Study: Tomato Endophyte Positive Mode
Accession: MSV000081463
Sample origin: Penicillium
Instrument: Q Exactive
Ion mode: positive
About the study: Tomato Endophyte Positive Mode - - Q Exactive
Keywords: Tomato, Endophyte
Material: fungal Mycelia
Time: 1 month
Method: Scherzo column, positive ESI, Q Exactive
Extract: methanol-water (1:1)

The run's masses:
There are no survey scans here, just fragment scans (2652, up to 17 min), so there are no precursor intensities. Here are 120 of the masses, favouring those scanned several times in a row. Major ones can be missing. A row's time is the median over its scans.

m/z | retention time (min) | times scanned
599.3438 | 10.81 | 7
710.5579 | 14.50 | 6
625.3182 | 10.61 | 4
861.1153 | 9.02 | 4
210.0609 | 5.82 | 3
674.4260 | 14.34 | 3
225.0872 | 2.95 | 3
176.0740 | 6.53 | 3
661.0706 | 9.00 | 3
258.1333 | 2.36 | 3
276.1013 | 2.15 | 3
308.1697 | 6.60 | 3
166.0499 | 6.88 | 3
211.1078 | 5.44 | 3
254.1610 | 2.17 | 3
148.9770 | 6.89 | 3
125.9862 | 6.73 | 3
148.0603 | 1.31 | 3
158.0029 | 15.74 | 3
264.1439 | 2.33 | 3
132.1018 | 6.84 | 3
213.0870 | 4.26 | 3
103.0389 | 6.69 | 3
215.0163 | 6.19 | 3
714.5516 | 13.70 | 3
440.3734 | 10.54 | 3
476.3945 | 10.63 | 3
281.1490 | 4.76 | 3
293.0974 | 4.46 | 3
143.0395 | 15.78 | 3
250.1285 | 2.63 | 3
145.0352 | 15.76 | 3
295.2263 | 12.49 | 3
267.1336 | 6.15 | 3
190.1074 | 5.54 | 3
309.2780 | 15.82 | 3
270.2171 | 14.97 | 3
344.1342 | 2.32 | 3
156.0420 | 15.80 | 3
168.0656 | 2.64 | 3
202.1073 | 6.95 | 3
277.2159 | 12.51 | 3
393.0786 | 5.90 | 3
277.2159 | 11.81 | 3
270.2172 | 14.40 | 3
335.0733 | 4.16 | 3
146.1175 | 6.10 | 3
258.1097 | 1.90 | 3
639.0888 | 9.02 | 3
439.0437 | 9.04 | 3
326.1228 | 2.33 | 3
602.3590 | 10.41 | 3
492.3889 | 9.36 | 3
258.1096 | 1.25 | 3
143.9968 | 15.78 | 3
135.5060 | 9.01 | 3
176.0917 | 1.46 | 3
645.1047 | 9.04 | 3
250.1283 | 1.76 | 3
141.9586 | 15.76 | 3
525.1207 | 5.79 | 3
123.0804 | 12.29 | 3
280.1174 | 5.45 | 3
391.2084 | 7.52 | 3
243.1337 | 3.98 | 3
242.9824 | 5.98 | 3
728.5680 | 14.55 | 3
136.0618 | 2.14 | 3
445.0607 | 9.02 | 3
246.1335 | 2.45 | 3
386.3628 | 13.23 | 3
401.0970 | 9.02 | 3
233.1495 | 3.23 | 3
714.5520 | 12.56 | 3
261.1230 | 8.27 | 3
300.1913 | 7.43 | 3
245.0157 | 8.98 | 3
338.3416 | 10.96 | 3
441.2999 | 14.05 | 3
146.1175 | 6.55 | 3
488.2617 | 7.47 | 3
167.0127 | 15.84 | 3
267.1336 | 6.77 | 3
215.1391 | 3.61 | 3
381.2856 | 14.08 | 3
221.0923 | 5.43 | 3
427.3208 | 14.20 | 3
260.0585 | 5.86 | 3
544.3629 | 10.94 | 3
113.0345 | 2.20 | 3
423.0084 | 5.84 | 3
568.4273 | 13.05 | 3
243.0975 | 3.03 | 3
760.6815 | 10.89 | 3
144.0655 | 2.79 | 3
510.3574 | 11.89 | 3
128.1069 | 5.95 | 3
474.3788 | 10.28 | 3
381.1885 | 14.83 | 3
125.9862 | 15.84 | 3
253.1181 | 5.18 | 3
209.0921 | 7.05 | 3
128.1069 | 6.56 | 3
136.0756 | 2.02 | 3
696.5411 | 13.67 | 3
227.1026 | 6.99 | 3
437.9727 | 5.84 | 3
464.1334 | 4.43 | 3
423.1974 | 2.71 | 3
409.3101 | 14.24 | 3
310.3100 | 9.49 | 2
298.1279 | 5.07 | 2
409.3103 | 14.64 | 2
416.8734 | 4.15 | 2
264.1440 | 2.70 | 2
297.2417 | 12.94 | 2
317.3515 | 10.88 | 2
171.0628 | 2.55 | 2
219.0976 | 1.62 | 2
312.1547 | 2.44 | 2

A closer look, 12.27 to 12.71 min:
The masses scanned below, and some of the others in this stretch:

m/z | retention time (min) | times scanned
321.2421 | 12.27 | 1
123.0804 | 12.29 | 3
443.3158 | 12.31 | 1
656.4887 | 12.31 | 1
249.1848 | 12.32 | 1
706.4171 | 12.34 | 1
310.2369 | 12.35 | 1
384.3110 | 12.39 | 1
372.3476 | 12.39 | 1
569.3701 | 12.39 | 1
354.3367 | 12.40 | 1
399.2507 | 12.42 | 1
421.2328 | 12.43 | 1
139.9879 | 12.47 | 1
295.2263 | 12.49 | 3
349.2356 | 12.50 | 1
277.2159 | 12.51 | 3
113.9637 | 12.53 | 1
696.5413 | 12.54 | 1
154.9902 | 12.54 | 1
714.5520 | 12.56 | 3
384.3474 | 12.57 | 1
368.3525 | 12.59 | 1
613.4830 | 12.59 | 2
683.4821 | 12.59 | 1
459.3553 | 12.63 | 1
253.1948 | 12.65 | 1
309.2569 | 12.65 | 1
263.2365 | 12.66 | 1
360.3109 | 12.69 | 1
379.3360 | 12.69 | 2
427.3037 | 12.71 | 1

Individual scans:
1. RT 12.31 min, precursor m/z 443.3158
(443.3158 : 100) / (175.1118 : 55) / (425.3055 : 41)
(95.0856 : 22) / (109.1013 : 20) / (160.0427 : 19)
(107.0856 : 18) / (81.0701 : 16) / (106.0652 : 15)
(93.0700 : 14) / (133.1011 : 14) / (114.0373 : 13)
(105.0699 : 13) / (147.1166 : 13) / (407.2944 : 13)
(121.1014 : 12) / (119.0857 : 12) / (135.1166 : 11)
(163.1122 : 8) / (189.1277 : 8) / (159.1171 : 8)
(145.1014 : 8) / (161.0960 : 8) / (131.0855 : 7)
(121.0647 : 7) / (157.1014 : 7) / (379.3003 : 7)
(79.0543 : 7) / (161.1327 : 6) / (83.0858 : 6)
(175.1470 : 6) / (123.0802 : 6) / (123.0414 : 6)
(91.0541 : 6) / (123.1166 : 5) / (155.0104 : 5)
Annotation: C28H43O4+; most likely C28H42O4 as [M+H]+. No structure assigned. Confidence 0.81. Class: Steroids and steroid derivatives.
Peak assignments:
  m/z 79.0543 C6H7+
  m/z 81.0701 C6H9+
  m/z 83.0858 C6H11+
  m/z 91.0541 C7H7+
  m/z 93.0700 C7H9+
  m/z 95.0856 C7H11+
  m/z 105.0699 C8H9+
  m/z 107.0856 C8H11+
  m/z 109.1013 C8H13+
  m/z 119.0857 C9H11+
  m/z 121.0647 C8H9O+
  m/z 121.1014 C9H13+
  m/z 123.0802 C8H11O+
  m/z 123.1166 C9H15+
  m/z 131.0855 C10H11+
  m/z 133.1011 C10H13+
  m/z 135.1166 C10H15+
  m/z 145.1014 C11H13+
  m/z 147.1166 C11H15+
  m/z 157.1014 C12H13+
  m/z 159.1171 C12H15+
  m/z 161.0960 C11H13O+
  m/z 161.1327 C12H17+
  m/z 163.1122 C11H15O+
  m/z 175.1118 C12H15O+
  m/z 189.1277 C13H17O+
  m/z 379.3003 C27H39O+ (CH2O2 + H2O lost)
  m/z 407.2944 C28H39O2+ (2 H2O lost)
  m/z 425.3055 C28H41O3+ (H2O lost)
  m/z 443.3158 C28H43O4+ precursor

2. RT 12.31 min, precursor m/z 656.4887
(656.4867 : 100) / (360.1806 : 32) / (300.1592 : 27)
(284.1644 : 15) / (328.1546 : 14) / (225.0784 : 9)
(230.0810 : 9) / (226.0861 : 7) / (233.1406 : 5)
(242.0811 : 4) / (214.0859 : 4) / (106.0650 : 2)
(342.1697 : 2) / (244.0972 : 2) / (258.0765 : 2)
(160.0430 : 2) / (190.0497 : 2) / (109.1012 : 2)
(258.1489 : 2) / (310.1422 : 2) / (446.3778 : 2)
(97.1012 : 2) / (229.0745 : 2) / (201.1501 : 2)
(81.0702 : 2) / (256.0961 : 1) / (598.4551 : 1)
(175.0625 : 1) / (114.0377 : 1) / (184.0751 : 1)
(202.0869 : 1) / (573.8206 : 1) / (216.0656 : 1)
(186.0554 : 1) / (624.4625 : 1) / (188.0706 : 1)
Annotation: Candidate ion formulas, none certain: C40H66NO6+, score 0.79. Assuming C40H66NO6+: assigned ions: 624.4625 C39H62NO5+, 446.3778 C32H48N+, 360.1806 C20H26NO5+, 342.1697 C20H24NO4+, 328.1546 C19H22NO4+, 300.1592 C18H22NO3+, 284.1644 C18H22NO2+, 258.1489 C16H20NO2+, 258.0765 C14H12NO4+, 256.0961 C15H14NO3+, 244.0972 C14H14NO3+, 242.0811 C14H12NO3+, 230.0810 C13H12NO3+, 226.0861 C14H12NO2+, 216.0656 C12H10NO3+, 214.0859 C13H12NO2+, 202.0869 C12H12NO2+, 190.0497 C10H8NO3+, 186.0554 C11H8NO2+, 184.0751 C12H10NO+, 109.1012 C8H13+, 97.1012 C7H13+, 81.0702 C6H9+. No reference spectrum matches.

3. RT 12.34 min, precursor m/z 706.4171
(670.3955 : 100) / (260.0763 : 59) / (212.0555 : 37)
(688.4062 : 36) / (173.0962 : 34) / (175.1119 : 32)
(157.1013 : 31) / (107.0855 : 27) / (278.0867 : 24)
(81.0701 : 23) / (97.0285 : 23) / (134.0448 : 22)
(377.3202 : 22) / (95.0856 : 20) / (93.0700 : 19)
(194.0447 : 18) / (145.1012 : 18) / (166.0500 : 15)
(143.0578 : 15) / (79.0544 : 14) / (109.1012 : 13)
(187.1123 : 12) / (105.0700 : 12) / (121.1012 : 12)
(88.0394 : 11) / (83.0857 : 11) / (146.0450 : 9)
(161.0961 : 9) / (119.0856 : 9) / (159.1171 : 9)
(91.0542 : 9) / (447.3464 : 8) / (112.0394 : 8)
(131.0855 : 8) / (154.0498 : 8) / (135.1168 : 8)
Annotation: Tentative composition C38H60NO11+. Confidence 0.68.
Peak assignments:
  m/z 79.0544 C6H7+
  m/z 81.0701 C6H9+
  m/z 83.0857 C6H11+
  m/z 88.0394 C3H6NO2+
  m/z 91.0542 C7H7+
  m/z 93.0700 C7H9+
  m/z 95.0856 C7H11+
  m/z 97.0285 C5H5O2+
  m/z 105.0700 C8H9+
  m/z 107.0855 C8H11+
  m/z 109.1012 C8H13+
  m/z 112.0394 C5H6NO2+
  m/z 119.0856 C9H11+
  m/z 121.1012 C9H13+
  m/z 131.0855 C10H11+
  m/z 134.0448 C4H8NO4+
  m/z 135.1168 C10H15+
  m/z 145.1012 C11H13+
  m/z 146.0450 C5H8NO4+
  m/z 154.0498 C7H8NO3+
  m/z 157.1013 C12H13+
  m/z 159.1171 C12H15+
  m/z 161.0961 C11H13O+
  m/z 166.0500 C8H8NO3+
  m/z 173.0962 C12H13O+
  m/z 175.1119 C12H15O+
  m/z 187.1123 C13H15O+
  m/z 194.0447 C9H8NO4+
  m/z 212.0555 C9H10NO5+
  m/z 260.0763 C10H14NO7+
  m/z 278.0867 C10H16NO8+
  m/z 377.3202 C28H41+
  m/z 447.3464 C28H47O4+
  m/z 670.3955 C38H56NO9+ (2 H2O lost)
  m/z 688.4062 C38H58NO10+ (H2O lost)

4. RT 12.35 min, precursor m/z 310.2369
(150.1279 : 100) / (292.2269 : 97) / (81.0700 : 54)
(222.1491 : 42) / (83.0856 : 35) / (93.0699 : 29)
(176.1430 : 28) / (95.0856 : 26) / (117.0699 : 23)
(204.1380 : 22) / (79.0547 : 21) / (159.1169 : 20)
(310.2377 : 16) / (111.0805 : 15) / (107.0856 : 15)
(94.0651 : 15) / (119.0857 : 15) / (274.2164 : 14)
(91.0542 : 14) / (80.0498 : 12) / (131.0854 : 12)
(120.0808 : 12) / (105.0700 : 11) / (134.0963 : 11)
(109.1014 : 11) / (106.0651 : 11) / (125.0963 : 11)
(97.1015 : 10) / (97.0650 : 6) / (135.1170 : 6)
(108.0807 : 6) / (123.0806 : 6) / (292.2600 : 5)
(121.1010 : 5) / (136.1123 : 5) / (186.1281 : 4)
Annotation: C18H32NO3+; most likely C18H31NO3 as [M+H]+. No structure assigned. Confidence 0.84.
Candidates for C18H31NO3 [M+H]+, with the chance of each:
  8-(3-hydroxyimino-2-pentylcyclopenten-1-yl)octanoic acid, CCCCCC1=C(CCCCCCCC(=O)O)CCC1=NO: 31%
  none of these: 69%
Peak assignments:
  m/z 79.0547 C6H7+
  m/z 80.0498 C5H6N+
  m/z 81.0700 C6H9+
  m/z 83.0856 C6H11+
  m/z 91.0542 C7H7+
  m/z 93.0699 C7H9+
  m/z 94.0651 C6H8N+
  m/z 95.0856 C7H11+
  m/z 97.0650 C6H9O+
  m/z 97.1015 C7H13+
  m/z 105.0700 C8H9+
  m/z 106.0651 C7H8N+
  m/z 107.0856 C8H11+
  m/z 108.0807 C7H10N+
  m/z 109.1014 C8H13+
  m/z 111.0805 C7H11O+
  m/z 117.0699 C9H9+
  m/z 119.0857 C9H11+
  m/z 120.0808 C8H10N+
  m/z 121.1010 C9H13+
  m/z 123.0806 C8H11O+
  m/z 125.0963 C8H13O+
  m/z 131.0854 C10H11+
  m/z 134.0963 C9H12N+
  m/z 135.1170 C10H15+
  m/z 136.1123 C9H14N+
  m/z 150.1279 C10H16N+
  m/z 159.1169 C12H15+
  m/z 176.1430 C12H18N+
  m/z 222.1491 C13H20NO2+ (C5H12O lost)
  m/z 274.2164 C18H28NO+ (2 H2O lost)
  m/z 292.2269 C18H30NO2+ (H2O lost)
  m/z 310.2377 C18H32NO3+ precursor

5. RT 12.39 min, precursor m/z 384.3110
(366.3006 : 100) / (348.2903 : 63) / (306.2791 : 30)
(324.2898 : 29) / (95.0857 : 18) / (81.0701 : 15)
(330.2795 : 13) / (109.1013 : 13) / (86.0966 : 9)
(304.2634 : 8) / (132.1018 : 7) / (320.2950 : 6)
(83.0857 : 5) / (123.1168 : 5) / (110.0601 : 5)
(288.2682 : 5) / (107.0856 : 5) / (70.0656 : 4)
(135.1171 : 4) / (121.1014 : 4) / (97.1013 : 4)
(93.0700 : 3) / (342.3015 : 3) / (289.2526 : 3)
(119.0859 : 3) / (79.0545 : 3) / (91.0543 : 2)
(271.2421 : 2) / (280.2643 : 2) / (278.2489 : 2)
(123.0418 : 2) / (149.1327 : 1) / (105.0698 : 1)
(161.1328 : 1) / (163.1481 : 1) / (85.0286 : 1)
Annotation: Composition C22H42NO4+; not identified further. Confidence 1.00.
Peak assignments:
  m/z 70.0656 C4H8N+
  m/z 81.0701 C6H9+
  m/z 83.0857 C6H11+
  m/z 86.0966 C5H12N+
  m/z 95.0857 C7H11+
  m/z 97.1013 C7H13+
  m/z 107.0856 C8H11+
  m/z 109.1013 C8H13+
  m/z 110.0601 C6H8NO+
  m/z 121.1014 C9H13+
  m/z 123.1168 C9H15+
  m/z 132.1018 C6H14NO2+
  m/z 135.1171 C10H15+
  m/z 288.2682 C20H34N+
  m/z 304.2634 C20H34NO+
  m/z 306.2791 C20H36NO+ (C2H6O3 lost)
  m/z 320.2950 C21H38NO+ (CH2O2 + H2O lost)
  m/z 324.2898 C20H38NO2+ (C2H4O2 lost)
  m/z 330.2795 C22H36NO+ (3 H2O lost)
  m/z 348.2903 C22H38NO2+ (2 H2O lost)
  m/z 366.3006 C22H40NO3+ (H2O lost)

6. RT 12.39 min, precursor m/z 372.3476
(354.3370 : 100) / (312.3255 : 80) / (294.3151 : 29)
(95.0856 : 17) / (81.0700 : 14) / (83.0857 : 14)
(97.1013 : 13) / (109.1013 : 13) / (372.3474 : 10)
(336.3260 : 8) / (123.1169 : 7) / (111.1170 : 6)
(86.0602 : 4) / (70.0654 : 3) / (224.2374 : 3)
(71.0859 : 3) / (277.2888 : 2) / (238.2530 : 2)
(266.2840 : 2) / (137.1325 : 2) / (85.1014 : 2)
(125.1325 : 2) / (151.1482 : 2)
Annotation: A weak lead: Cer 22:0;O2, C22H45NO3, [M+H]+. Confidence 0.64.
Peak assignments:
  m/z 81.0700 C6H9+
  m/z 83.0857 C6H11+
  m/z 86.0602 C4H8NO+
  m/z 95.0856 C7H11+
  m/z 97.1013 C7H13+
  m/z 109.1013 C8H13+
  m/z 111.1170 C8H15+
  m/z 123.1169 C9H15+
  m/z 294.3151 C20H40N+ (C2H6O3 lost)
  m/z 312.3255 C20H42NO+ (C2H4O2 lost)
  m/z 336.3260 C22H42NO+ (2 H2O lost)
  m/z 354.3370 C22H44NO2+ (H2O lost)
  m/z 372.3474 C22H46NO3+ precursor

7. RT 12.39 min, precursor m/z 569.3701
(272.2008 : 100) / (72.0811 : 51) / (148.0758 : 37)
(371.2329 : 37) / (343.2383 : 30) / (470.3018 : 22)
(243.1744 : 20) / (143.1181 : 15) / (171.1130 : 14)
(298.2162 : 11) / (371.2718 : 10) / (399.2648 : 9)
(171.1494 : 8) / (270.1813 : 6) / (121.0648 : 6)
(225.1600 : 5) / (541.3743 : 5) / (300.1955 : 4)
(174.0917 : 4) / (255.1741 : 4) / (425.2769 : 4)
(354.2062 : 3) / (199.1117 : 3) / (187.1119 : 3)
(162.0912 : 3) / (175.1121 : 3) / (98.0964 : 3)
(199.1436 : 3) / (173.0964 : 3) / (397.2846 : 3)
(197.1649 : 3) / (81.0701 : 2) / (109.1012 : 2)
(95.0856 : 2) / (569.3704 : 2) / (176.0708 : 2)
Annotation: C32H49N4O5+; most likely C32H48N4O5 as [M+H]+. No structure assigned. Confidence 0.78.
Candidates for C32H48N4O5 [M+H]+, with the chance of each:
  CC(C)=CCCC(C)=CCc1cc(CC2NC(=O)C(C(C)C)NC(=O)C(C(C)C)NC(=O)C(C)NC2=O)ccc1O (in silico): 15%
  none of these: 85%
Peak assignments:
  m/z 72.0811 C4H10N+
  m/z 121.0648 C8H9O+
  m/z 143.1181 C7H15N2O+
  m/z 148.0758 C9H10NO+
  m/z 171.1130 C8H15N2O2+
  m/z 171.1494 C9H19N2O+
  m/z 225.1600 C12H21N2O2+
  m/z 243.1744 C17H23O+
  m/z 270.1813 C13H24N3O3+
  m/z 272.2008 C18H26NO+
  m/z 298.2162 C20H28NO+
  m/z 300.1955 C19H26NO2+
  m/z 343.2383 C21H31N2O2+
  m/z 371.2329 C22H31N2O3+
  m/z 399.2648 C24H35N2O3+
  m/z 470.3018 C27H40N3O4+ (C5H9NO lost)
  m/z 541.3743 C31H49N4O4+ (CO lost)
  m/z 569.3704 C32H49N4O5+ precursor

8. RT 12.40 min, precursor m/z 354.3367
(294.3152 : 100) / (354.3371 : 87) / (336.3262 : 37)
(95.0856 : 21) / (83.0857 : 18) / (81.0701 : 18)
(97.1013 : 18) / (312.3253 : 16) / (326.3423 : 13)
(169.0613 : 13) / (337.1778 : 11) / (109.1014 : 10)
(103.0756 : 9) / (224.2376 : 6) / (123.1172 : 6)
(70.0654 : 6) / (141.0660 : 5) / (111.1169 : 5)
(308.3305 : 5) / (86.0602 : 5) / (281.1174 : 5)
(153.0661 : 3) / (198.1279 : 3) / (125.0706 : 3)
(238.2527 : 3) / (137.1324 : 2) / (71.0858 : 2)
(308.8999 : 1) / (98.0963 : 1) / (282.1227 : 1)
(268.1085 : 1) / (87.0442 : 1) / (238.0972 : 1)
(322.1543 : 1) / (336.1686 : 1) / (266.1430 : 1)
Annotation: Elutes with scan 6, and the two masses fit one molecule, C22H45NO3, as [M+H]+ there and [M+H-H2O]+ here. So this ion is probably C22H44NO2+.
Peak assignments:
  m/z 70.0654 C4H8N+
  m/z 81.0701 C6H9+
  m/z 83.0857 C6H11+
  m/z 86.0602 C4H8NO+
  m/z 95.0856 C7H11+
  m/z 97.1013 C7H13+
  m/z 103.0756 C5H11O2+
  m/z 109.1014 C8H13+
  m/z 111.1169 C8H15+
  m/z 123.1172 C9H15+
  m/z 224.2376 C15H30N+
  m/z 294.3152 C20H40N+ (C2H4O2 lost)
  m/z 308.3305 C21H42N+ (CH2O2 lost)
  m/z 312.3253 C20H42NO+ (C2H2O lost)
  m/z 326.3423 C21H44NO+ (CO lost)
  m/z 336.3262 C22H42NO+ (H2O lost)
  m/z 354.3371 C22H44NO2+ precursor

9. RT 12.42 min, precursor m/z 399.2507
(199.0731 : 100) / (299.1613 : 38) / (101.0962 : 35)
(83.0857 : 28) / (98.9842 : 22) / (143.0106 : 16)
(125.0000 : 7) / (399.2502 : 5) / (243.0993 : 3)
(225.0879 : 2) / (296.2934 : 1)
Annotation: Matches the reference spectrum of Tri(butoxyethyl)phosphate. Formula C18H39O7P, ion [M+H]+, structure CCCCOCCOP(=O)(OCCOCCCC)OCCOCCCC. Class: Organic acids and derivatives > Organic phosphoric acids and derivatives.
Peak assignments:
  m/z 83.0857 C6H11+
  m/z 98.9842 H4O4P+
  m/z 101.0962 C6H13O+ (*CCOCCCC)
  m/z 125.0000 C2H6O4P+
  m/z 143.0106 C2H8O5P+
  m/z 199.0731 C6H16O5P+
  m/z 225.0879 C8H18O5P+
  m/z 243.0993 C8H20O6P+
  m/z 299.1613 C12H28O6P+ (*OP(=O)(OCCOCCCC)OCCOCCCC)
  m/z 399.2502 C18H40O7P+ precursor

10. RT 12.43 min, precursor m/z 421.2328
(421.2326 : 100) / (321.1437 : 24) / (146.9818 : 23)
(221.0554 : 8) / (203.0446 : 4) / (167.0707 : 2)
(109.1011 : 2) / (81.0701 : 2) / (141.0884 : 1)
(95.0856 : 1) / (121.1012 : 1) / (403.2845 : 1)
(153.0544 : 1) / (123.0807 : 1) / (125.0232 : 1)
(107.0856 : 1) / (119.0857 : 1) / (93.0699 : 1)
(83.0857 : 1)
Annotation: Comes out with scan 9, and the two masses fit one molecule, C18H39O7P, as [M+H]+ there and [M+Na]+ here. That would make the ion C18H39NaO7P+.
Candidates for C18H39O7P [M+Na]+, with the chance of each:
  Tri(butoxyethyl)phosphate, CCCCOCCOP(=O)(OCCOCCCC)OCCOCCCC: 17%
  none of these: 83%
Peak assignments:
  m/z 81.0701 C6H9+
  m/z 95.0856 C7H11+
  m/z 109.1011 C8H13+
  m/z 121.1012 C9H13+
  m/z 141.0884 C6H14NaO2+
  m/z 146.9818 C2H5NaO4P+
  m/z 153.0544 C8H9O3+
  m/z 167.0707 C9H11O3+
  m/z 203.0446 C6H13NaO4P+
  m/z 221.0554 C6H15NaO5P+
  m/z 321.1437 C12H27NaO6P+
  m/z 421.2326 C18H39NaO7P+ precursor

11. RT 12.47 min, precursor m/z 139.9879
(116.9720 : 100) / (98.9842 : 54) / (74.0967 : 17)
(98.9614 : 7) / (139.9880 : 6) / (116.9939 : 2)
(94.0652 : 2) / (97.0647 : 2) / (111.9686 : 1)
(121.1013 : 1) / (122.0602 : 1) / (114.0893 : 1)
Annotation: Reads as inorganic or metal-containing ion. Confidence 0.80.

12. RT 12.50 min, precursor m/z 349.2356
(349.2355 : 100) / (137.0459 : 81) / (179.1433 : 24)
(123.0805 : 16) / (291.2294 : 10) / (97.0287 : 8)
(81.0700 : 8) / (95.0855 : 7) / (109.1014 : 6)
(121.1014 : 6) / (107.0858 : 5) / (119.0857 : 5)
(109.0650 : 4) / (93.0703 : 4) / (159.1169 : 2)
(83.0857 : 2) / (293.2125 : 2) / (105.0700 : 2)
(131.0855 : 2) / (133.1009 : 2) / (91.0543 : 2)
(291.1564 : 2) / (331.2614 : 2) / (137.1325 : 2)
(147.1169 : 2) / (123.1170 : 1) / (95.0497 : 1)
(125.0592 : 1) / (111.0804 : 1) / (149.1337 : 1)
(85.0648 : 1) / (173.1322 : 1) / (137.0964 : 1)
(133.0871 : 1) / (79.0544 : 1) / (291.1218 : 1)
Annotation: Tentative composition C21H33O4+. A better scan would help confirm this.

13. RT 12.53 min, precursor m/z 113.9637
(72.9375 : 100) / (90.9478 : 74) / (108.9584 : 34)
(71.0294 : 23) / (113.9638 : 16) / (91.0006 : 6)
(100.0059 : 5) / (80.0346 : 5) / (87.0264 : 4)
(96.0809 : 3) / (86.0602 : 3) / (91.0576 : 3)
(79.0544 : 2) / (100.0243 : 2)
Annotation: Likely iron adduct ion: FeC2H4NO+. Confidence 0.97.

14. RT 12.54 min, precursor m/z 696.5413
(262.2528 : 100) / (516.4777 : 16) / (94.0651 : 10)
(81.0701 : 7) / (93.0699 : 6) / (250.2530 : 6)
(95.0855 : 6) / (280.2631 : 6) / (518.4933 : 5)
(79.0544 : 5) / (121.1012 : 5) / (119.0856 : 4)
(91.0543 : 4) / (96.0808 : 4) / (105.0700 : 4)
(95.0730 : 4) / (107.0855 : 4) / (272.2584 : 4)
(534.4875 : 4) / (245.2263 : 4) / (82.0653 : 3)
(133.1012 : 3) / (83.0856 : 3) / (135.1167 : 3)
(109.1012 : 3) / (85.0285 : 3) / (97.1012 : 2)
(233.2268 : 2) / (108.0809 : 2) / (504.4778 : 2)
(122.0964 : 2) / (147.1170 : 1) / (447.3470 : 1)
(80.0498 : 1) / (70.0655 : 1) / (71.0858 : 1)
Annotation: A weak lead: HexCer 34:3;O2, C40H73NO8, [M+H]+. Confidence 0.56.
Peak assignments:
  m/z 79.0544 C6H7+
  m/z 81.0701 C6H9+
  m/z 91.0543 C7H7+
  m/z 93.0699 C7H9+
  m/z 94.0651 C6H8N+
  m/z 95.0855 C7H11+
  m/z 96.0808 C6H10N+
  m/z 119.0856 C9H11+
  m/z 121.1012 C9H13+
  m/z 250.2530 C17H32N+
  m/z 262.2528 C18H32N+
  m/z 280.2631 C18H34NO+
  m/z 516.4777 C34H62NO2+
  m/z 518.4933 C34H64NO2+

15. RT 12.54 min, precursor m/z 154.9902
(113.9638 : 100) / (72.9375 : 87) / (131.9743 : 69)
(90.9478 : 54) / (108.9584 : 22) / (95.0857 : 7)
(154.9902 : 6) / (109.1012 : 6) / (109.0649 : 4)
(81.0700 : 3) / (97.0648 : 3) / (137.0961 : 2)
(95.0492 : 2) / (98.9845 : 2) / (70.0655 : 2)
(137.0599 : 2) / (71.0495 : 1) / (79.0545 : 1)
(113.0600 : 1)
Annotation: Reads as inorganic or metal-containing ion. Confidence 0.80.

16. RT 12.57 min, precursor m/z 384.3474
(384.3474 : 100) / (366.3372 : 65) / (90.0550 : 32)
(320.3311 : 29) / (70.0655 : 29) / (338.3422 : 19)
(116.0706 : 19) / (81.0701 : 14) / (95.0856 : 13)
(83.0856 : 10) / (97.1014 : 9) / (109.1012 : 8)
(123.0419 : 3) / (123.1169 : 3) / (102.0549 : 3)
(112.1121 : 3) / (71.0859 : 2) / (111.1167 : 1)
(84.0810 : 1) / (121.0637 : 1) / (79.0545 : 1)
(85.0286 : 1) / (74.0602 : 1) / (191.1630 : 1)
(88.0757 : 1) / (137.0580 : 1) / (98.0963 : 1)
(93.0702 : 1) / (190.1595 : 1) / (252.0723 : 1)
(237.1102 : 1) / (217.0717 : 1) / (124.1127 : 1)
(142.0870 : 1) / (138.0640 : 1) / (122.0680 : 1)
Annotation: C23H46NO3+; most likely C23H45NO3 as [M+H]+. No structure assigned. Confidence 0.97. Class: Carboxylic acids and derivatives.
Peak assignments:
  m/z 70.0655 C4H8N+
  m/z 81.0701 C6H9+
  m/z 83.0856 C6H11+
  m/z 90.0550 C3H8NO2+
  m/z 95.0856 C7H11+
  m/z 97.1014 C7H13+
  m/z 102.0549 C4H8NO2+
  m/z 109.1012 C8H13+
  m/z 116.0706 C5H10NO2+
  m/z 123.1169 C9H15+
  m/z 320.3311 C22H42N+ (CH2O2 + H2O lost)
  m/z 338.3422 C22H44NO+ (CH2O2 lost)
  m/z 366.3372 C23H44NO2+ (H2O lost)
  m/z 384.3474 C23H46NO3+ precursor

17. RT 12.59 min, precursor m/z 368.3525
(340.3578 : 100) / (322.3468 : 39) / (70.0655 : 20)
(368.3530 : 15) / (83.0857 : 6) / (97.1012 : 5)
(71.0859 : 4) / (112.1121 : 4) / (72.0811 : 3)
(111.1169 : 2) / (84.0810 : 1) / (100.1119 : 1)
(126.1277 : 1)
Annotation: Composition C23H46NO2+; not identified further. Confidence 1.00.
Peak assignments:
  m/z 70.0655 C4H8N+
  m/z 83.0857 C6H11+
  m/z 97.1012 C7H13+
  m/z 322.3468 C22H44N+ (CH2O2 lost)
  m/z 340.3578 C22H46NO+ (CO lost)
  m/z 368.3530 C23H46NO2+ precursor

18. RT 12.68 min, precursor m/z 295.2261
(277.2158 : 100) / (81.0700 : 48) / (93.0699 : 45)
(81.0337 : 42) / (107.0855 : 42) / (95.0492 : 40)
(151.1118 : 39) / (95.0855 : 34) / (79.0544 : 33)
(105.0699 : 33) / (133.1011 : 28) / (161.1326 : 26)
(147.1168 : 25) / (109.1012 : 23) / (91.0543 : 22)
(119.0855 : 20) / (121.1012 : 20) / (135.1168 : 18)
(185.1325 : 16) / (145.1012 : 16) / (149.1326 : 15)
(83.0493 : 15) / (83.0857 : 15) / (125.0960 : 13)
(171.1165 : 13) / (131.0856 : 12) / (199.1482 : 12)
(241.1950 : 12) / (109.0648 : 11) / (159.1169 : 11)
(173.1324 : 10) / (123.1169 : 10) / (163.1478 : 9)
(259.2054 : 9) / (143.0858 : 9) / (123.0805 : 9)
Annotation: A weak lead: FA 18:3;O, C18H30O3, [M+H]+. Confidence 0.54.
Peak assignments:
  m/z 79.0544 C6H7+
  m/z 81.0337 C5H5O+
  m/z 81.0700 C6H9+
  m/z 83.0493 C5H7O+
  m/z 83.0857 C6H11+
  m/z 91.0543 C7H7+
  m/z 93.0699 C7H9+
  m/z 95.0492 C6H7O+
  m/z 95.0855 C7H11+
  m/z 105.0699 C8H9+
  m/z 107.0855 C8H11+
  m/z 109.0648 C7H9O+
  m/z 109.1012 C8H13+
  m/z 119.0855 C9H11+
  m/z 121.1012 C9H13+
  m/z 123.0805 C8H11O+
  m/z 123.1169 C9H15+
  m/z 125.0960 C8H13O+
  m/z 131.0856 C10H11+
  m/z 133.1011 C10H13+
  m/z 135.1168 C10H15+
  m/z 143.0858 C11H11+
  m/z 145.1012 C11H13+
  m/z 147.1168 C11H15+
  m/z 149.1326 C11H17+
  m/z 151.1118 C10H15O+
  m/z 159.1169 C12H15+
  m/z 161.1326 C12H17+
  m/z 163.1478 C12H19+
  m/z 199.1482 C15H19+
  m/z 241.1950 C18H25+ (3 H2O lost)
  m/z 259.2054 C18H27O+ (2 H2O lost)
  m/z 277.2158 C18H29O2+ (H2O lost)

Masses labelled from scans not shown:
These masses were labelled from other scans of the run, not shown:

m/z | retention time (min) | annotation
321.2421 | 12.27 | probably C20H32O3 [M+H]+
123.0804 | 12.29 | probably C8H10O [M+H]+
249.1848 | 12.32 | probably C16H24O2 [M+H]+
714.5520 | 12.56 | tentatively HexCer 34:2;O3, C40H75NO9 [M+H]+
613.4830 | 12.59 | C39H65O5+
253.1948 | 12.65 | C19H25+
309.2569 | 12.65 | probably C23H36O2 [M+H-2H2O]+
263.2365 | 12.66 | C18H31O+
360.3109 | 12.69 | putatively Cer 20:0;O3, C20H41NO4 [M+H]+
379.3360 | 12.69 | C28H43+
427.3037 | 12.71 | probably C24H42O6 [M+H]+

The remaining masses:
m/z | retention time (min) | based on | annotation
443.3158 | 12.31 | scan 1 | probably C28H42O4 [M+H]+
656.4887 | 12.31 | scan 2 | unknown
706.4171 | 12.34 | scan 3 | tentatively C38H60NO11+
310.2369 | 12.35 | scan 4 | probably C18H31NO3 [M+H]+
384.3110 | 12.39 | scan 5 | C22H42NO4+
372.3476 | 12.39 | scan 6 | tentatively Cer 22:0;O2, C22H45NO3 [M+H]+
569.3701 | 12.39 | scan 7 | probably C32H48N4O5 [M+H]+
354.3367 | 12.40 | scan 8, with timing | probably [M+H-H2O]+ of the molecule that gives 372.3476 (tentatively Cer 22:0;O2)
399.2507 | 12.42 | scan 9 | putatively Tri(butoxyethyl)phosphate, C18H39O7P [M+H]+, usually a lab contaminant
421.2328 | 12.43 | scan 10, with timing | probably [M+Na]+ of the molecule that gives 399.2507 (putatively Tri(butoxyethyl)phosphate), usually a lab contaminant
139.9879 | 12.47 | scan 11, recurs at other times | probably an inorganic or metal-containing ion (perhaps background, or a peak's tail)
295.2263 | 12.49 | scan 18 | tentatively FA 18:3;O, C18H30O3 [M+H]+
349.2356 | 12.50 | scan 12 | tentatively C21H33O4+
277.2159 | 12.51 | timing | probably [M+H-H2O]+ of the molecule that gives 295.2263 (tentatively FA 18:3;O)
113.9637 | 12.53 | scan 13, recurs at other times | probably an iron adduct ion (perhaps background, or a peak's tail)
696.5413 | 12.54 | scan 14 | tentatively HexCer 34:3;O2, C40H73NO8 [M+H]+
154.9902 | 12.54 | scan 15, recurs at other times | probably an inorganic or metal-containing ion (perhaps background, or a peak's tail)
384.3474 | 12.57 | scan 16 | probably C23H45NO3 [M+H]+
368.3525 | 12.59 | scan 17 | C23H46NO2+
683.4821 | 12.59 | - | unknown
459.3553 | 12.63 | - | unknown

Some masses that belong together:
- At 12.39 min, 2 masses probably come from one molecule, tentatively Cer 22:0;O2 (C22H45NO3): 372.3476 [M+H]+ and 354.3367 [M+H-H2O]+.
- At 12.42 min, 2 masses probably come from one molecule, putatively Tri(butoxyethyl)phosphate (C18H39O7P), usually a lab contaminant: 399.2507 [M+H]+ and 421.2328 [M+Na]+.
- At 12.49 min, 2 masses probably come from one molecule, tentatively FA 18:3;O (C18H30O3): 295.2263 [M+H]+ and 277.2159 [M+H-H2O]+.